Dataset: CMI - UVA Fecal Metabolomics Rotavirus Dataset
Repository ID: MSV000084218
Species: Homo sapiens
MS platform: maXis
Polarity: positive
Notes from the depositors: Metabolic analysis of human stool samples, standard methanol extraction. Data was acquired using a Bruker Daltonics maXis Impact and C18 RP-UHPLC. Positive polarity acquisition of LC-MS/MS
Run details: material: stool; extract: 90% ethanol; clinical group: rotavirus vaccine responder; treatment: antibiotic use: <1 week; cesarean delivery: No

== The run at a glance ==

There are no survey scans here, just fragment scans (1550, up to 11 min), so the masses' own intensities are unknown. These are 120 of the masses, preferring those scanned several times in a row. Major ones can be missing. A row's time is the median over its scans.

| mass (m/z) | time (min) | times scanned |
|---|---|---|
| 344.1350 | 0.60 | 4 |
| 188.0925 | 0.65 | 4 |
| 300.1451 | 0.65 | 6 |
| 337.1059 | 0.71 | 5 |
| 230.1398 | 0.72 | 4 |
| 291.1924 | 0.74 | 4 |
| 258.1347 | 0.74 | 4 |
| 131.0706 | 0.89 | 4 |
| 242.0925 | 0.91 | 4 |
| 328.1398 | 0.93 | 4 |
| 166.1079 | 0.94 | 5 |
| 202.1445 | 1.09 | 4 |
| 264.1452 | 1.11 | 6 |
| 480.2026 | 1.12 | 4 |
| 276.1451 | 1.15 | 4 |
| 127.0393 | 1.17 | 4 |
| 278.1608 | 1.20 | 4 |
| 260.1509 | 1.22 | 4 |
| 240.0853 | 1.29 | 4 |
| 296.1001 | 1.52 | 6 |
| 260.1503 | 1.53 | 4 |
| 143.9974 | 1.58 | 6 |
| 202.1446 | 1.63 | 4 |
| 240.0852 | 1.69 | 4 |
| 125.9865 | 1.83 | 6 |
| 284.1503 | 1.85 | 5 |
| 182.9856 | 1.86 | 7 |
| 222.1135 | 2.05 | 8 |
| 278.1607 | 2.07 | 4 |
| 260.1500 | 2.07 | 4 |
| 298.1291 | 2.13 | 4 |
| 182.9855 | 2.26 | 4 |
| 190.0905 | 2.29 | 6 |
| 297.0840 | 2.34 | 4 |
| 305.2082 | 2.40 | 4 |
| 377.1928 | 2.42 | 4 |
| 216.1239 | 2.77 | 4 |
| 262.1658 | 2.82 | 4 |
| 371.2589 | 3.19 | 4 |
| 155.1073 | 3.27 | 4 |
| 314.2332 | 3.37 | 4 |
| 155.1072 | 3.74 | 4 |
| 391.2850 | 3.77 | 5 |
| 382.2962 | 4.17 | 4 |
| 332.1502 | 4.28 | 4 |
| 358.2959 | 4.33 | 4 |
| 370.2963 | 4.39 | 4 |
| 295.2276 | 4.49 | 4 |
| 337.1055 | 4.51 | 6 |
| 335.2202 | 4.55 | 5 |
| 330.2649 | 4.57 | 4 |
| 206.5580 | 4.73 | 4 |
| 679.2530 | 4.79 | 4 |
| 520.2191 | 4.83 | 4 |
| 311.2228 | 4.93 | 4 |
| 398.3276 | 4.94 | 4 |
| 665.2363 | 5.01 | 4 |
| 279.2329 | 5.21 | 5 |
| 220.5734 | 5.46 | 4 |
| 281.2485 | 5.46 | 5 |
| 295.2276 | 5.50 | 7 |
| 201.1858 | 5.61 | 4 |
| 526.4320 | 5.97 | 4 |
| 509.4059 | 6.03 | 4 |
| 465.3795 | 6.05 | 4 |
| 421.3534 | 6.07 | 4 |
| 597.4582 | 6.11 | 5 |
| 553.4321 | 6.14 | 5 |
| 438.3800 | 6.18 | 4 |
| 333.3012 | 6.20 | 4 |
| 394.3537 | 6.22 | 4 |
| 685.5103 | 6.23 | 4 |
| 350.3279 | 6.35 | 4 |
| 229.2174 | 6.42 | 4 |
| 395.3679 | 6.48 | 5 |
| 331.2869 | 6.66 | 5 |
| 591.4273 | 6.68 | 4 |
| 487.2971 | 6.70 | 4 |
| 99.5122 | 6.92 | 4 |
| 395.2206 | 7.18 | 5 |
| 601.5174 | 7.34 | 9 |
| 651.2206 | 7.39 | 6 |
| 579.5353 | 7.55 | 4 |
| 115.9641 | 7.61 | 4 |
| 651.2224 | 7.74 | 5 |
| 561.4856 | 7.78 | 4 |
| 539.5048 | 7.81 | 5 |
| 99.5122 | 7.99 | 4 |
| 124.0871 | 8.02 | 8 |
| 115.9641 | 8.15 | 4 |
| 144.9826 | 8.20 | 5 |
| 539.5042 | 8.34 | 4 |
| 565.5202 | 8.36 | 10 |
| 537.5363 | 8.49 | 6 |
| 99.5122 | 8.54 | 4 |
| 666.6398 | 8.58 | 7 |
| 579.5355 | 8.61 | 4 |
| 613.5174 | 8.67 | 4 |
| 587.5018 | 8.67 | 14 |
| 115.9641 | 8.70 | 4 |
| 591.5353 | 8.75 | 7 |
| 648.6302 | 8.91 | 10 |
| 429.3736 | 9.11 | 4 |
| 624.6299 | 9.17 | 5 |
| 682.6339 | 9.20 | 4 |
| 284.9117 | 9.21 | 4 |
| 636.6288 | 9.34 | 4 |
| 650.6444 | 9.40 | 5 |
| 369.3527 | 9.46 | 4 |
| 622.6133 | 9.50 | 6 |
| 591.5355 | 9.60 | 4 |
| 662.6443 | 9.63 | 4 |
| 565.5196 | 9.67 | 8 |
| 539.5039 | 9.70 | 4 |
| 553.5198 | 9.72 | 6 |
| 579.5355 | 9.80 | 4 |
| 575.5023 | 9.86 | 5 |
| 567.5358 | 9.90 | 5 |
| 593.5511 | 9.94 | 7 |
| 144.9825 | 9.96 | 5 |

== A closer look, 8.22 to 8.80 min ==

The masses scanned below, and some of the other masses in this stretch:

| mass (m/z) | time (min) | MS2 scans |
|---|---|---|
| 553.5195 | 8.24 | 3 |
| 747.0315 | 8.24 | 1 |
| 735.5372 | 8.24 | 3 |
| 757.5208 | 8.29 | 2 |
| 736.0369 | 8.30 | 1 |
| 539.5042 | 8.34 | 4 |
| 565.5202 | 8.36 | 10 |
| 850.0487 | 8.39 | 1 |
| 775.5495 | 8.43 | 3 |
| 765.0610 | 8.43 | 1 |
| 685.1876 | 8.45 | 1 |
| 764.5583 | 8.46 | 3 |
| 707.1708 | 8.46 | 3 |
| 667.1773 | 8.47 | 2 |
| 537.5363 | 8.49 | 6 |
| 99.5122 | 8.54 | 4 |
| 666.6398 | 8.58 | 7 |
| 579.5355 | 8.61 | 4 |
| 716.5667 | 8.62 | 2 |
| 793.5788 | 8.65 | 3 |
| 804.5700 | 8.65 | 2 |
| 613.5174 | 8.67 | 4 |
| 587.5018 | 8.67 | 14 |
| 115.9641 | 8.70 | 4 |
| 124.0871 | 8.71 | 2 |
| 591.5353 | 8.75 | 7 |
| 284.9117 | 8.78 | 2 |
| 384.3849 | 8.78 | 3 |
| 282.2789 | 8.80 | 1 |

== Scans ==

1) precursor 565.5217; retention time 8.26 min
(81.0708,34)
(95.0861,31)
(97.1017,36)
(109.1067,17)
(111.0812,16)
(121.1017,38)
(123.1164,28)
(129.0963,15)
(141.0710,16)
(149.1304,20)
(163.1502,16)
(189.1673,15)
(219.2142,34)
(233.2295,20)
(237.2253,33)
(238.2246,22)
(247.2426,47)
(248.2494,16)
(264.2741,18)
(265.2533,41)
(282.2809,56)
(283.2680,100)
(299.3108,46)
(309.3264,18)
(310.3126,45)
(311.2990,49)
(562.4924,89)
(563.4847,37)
Tentative composition C36H69O4+.

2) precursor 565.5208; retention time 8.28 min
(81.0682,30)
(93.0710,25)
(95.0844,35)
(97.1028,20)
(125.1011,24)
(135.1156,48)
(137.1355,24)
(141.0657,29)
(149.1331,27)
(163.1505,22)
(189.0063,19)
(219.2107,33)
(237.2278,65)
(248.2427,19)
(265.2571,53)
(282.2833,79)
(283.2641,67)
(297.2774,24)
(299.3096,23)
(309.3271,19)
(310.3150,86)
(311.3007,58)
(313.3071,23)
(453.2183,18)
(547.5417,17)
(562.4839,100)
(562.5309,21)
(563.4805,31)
Tentative composition C36H69O4+. Some main peaks are unassigned, so the spectrum may be mixed.

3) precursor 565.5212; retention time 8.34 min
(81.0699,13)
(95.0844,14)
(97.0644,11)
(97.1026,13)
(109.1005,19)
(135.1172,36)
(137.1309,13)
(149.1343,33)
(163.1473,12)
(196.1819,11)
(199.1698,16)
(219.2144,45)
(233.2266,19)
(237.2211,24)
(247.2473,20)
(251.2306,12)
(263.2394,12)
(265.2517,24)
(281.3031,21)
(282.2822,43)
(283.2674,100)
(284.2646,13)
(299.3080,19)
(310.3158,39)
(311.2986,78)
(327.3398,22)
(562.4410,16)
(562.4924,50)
Tentative composition C36H69O4+. Some main peaks are unassigned, so the spectrum may be mixed.

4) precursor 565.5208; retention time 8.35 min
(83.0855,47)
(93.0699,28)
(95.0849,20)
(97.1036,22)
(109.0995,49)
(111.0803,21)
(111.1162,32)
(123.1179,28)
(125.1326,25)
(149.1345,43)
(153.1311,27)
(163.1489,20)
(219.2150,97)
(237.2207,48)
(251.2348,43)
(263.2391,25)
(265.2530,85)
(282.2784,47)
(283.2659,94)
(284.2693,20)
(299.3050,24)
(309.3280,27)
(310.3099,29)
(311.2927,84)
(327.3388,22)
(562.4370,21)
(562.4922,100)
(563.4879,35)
Tentative composition C36H69O4+.

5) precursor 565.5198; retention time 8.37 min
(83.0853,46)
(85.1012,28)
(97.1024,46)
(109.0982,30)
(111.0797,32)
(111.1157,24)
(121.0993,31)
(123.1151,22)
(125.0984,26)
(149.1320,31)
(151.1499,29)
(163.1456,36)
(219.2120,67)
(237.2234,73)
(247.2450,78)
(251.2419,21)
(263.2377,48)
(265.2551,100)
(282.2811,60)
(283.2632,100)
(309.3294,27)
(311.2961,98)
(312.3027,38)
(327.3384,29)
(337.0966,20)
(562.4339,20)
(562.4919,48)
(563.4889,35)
Ion formula C36H69O4+; adduct and structure open.

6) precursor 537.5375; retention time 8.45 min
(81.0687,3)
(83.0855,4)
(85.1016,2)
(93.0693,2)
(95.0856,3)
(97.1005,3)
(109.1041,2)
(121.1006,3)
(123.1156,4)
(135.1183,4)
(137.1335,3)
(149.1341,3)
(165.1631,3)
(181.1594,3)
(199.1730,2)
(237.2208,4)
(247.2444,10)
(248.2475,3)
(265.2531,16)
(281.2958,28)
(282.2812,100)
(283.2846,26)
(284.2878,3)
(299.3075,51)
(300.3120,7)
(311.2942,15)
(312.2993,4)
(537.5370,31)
[M+H]+ of C34H68N2O2; a weak lead is N-[2-(hexadecanoylamino)ethyl]hexadecanamide, CCCCCCCCCCCCCCCC(=O)NCCNC(=O)CCCCCCCCCCCCCCC or something close to it. Class: Fatty Acyls.
Fragment ions: 537.5370 = C34H69N2O2+ precursor | 311.2942 = C20H39O2+ | 299.3075 = C18H39N2O+ | 282.2812 = C18H36NO+ | 281.2958 = C18H37N2+ | 265.2531 = C18H33O+ | 237.2208 = C16H29O+ | 83.0855 = C6H11+

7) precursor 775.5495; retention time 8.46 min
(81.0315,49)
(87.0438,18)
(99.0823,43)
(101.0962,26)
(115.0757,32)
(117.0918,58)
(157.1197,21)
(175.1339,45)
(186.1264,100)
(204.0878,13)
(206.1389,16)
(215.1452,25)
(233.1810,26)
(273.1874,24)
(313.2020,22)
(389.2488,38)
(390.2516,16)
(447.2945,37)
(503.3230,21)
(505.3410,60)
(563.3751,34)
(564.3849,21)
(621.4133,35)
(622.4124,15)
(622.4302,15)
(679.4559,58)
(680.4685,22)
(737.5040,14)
Low-mass fragments fit 117.0918 C6H13O2+, 115.0757 C6H11O2+, 87.0438 C4H7O2+.

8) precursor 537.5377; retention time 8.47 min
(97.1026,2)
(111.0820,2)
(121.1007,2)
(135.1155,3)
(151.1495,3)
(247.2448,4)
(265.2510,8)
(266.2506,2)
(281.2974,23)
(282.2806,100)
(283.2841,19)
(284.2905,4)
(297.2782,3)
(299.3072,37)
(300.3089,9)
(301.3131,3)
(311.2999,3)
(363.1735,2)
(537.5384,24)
[M+H]+ of C34H68N2O2; a weak lead is N-[2-(hexadecanoylamino)ethyl]hexadecanamide, CCCCCCCCCCCCCCCC(=O)NCCNC(=O)CCCCCCCCCCCCCCC or something close to it. Class: Fatty Acyls. A better scan would help confirm this.
Fragment ions: 537.5384 = C34H69N2O2+ precursor | 299.3072 = C18H39N2O+ | 282.2806 = C18H36NO+

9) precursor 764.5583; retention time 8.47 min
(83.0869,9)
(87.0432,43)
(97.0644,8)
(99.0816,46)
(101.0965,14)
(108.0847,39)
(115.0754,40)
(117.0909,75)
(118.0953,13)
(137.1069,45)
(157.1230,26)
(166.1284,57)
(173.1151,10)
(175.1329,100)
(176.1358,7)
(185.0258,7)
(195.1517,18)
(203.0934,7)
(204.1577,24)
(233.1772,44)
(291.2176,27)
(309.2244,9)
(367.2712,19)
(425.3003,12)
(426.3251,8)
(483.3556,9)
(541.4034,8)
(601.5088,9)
Low-mass fragments fit 157.1230 C9H17O2+, 137.1069 C8H13N2+, 101.0965 C6H13O+.

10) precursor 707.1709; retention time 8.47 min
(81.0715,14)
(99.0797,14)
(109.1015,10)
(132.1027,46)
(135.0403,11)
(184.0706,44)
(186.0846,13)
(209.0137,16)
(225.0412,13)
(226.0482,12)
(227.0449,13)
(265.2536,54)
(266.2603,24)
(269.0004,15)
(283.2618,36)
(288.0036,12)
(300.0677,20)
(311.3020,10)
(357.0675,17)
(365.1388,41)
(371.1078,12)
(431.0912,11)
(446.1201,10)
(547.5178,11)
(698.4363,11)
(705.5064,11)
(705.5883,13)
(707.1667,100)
Low-mass fragments fit 132.1027 C6H14NO2+, 109.1015 C8H13+.

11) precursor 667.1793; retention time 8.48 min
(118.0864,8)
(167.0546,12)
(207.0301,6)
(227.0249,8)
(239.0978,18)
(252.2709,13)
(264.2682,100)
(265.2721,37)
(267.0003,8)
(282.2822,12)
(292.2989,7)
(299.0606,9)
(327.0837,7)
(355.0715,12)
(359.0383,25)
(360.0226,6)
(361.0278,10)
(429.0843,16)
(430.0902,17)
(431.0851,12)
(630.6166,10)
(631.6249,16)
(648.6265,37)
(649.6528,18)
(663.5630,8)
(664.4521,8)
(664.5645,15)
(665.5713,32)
Reads as siloxane background ion. A better scan would help confirm this.

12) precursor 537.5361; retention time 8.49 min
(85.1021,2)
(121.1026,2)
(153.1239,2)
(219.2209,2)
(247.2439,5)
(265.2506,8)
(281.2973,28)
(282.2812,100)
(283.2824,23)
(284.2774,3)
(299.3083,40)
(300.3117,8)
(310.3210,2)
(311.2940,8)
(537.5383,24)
[M+H]+ of C34H68N2O2; a weak lead is N-[2-(hexadecanoylamino)ethyl]hexadecanamide, CCCCCCCCCCCCCCCC(=O)NCCNC(=O)CCCCCCCCCCCCCCC or something close to it. Class: Fatty Acyls. A better scan would help confirm this.
Fragment ions: 537.5383 = C34H69N2O2+ precursor | 311.2940 = C20H39O2+ | 282.2812 = C18H36NO+ | 247.2439 = C18H31+

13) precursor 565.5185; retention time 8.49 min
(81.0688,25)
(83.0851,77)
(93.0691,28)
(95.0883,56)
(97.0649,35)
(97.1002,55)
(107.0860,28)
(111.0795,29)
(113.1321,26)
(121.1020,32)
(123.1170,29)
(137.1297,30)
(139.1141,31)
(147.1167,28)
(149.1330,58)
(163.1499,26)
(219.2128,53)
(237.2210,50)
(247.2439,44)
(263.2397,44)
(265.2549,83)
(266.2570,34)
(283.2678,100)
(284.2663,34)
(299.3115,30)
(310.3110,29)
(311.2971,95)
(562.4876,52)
Tentative composition C36H69O4+.

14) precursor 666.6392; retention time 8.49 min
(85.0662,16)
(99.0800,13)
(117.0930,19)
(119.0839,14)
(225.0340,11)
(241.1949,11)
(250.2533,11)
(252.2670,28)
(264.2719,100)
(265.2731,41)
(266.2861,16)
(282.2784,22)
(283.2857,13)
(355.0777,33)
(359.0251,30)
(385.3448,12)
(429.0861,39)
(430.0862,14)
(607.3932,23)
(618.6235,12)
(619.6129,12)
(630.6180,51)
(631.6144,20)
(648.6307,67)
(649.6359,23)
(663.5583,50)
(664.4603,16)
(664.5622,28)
Ion formula C42H84NO4+; adduct and structure open. Some main peaks are unassigned, so the spectrum may be mixed.

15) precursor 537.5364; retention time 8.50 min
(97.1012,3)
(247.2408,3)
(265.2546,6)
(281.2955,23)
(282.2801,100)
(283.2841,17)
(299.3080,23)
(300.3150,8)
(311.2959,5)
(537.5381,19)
[M+H]+ of C34H68N2O2; a weak lead is N-[2-(hexadecanoylamino)ethyl]hexadecanamide, CCCCCCCCCCCCCCCC(=O)NCCNC(=O)CCCCCCCCCCCCCCC or something close to it. Class: Fatty Acyls.
Fragment ions: 537.5381 = C34H69N2O2+ precursor | 311.2959 = C20H39O2+ | 282.2801 = C18H36NO+ | 281.2955 = C18H37N2+

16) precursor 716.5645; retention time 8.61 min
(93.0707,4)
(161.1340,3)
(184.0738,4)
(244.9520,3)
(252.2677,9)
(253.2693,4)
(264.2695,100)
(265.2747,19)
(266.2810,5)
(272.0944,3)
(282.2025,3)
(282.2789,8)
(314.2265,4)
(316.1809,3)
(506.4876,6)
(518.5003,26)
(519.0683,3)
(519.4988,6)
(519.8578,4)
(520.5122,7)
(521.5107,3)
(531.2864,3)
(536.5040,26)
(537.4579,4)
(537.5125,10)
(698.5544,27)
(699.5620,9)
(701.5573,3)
Likely formula C40H77NO9 ([M+H]+, ion C40H78NO9+). Class: Sphingolipids.
Fragment ions: 698.5544 = C40H76NO8+ loss of H2O | 536.5040 = C34H66NO3+ | 520.5122 = C34H66NO2+ | 282.2789 = C18H36NO+ | 264.2695 = C18H34N+ | 252.2677 = C17H34N+ | 93.0707 = C7H9+

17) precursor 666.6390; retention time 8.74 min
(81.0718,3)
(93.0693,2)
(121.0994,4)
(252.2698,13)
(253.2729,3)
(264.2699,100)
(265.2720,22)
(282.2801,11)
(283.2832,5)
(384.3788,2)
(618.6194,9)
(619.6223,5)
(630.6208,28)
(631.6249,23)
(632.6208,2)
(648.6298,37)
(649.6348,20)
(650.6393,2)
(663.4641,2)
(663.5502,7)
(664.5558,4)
Likely formula C42H83NO4 ([M+H]+, ion C42H84NO4+). Class: Organooxygen compounds.
Fragment ions: 648.6298 = C42H82NO3+ loss of H2O | 630.6208 = C42H80NO2+ loss of 2 H2O | 618.6194 = C41H80NO2+ loss of CH4O2 | 282.2801 = C18H36NO+ | 264.2699 = C18H34N+ | 252.2698 = C17H34N+

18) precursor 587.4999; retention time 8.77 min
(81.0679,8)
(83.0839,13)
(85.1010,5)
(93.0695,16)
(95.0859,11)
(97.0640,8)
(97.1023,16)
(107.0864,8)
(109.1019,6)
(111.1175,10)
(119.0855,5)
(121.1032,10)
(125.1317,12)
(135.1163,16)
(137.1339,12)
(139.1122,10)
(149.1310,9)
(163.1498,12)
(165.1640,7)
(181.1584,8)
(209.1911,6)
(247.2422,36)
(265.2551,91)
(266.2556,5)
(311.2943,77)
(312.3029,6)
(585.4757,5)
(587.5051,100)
Tentative composition C36H68NaO4+.
Fragment ions: 587.5051 = C36H68NaO4+ precursor | 311.2943 = C20H39O2+ | 247.2422 = C18H31+ | 209.1911 = C14H25O+ | 181.1584 = C12H21O+ | 165.1640 = C12H21+ | 139.1122 = C9H15O+ | 135.1163 = C10H15+ | 119.0855 = C9H11+ | 111.1175 = C8H15+ | 109.1019 = C8H13+ | 107.0864 = C8H11+ | 97.1023 = C7H13+ | 95.0859 = C7H11+ | 93.0695 = C7H9+ | 85.1010 = C6H13+

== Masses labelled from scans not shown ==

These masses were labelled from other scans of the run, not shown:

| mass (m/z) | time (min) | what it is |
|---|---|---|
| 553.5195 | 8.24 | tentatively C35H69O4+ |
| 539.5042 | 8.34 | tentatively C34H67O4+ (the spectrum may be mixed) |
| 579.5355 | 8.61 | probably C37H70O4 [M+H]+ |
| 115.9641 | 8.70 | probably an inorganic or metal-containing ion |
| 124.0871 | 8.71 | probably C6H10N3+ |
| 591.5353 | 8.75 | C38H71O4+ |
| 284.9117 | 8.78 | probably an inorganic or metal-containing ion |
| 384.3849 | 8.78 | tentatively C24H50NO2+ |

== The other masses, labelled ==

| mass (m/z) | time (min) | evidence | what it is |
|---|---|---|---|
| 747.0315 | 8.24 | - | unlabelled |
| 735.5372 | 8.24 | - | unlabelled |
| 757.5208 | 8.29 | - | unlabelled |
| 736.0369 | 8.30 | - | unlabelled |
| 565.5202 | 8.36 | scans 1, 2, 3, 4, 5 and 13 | tentatively C36H69O4+ |
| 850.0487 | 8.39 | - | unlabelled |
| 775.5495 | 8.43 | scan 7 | unlabelled |
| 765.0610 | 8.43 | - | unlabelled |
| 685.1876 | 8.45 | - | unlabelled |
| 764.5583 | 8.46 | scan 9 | unlabelled |
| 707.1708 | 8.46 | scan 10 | unlabelled |
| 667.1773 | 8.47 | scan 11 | probably a siloxane background ion |
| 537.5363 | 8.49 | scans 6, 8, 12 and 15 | tentatively N-[2-(hexadecanoylamino)ethyl]hexadecanamide or an isomer, C34H68N2O2 [M+H]+, usually a lab contaminant |
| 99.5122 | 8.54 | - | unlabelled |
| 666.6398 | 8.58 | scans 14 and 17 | probably C42H83NO4 [M+H]+ |
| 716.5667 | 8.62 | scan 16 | probably C40H77NO9 [M+H]+ |
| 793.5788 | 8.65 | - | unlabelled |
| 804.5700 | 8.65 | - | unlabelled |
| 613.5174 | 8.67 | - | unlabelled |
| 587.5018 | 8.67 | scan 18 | tentatively C36H68NaO4+ |
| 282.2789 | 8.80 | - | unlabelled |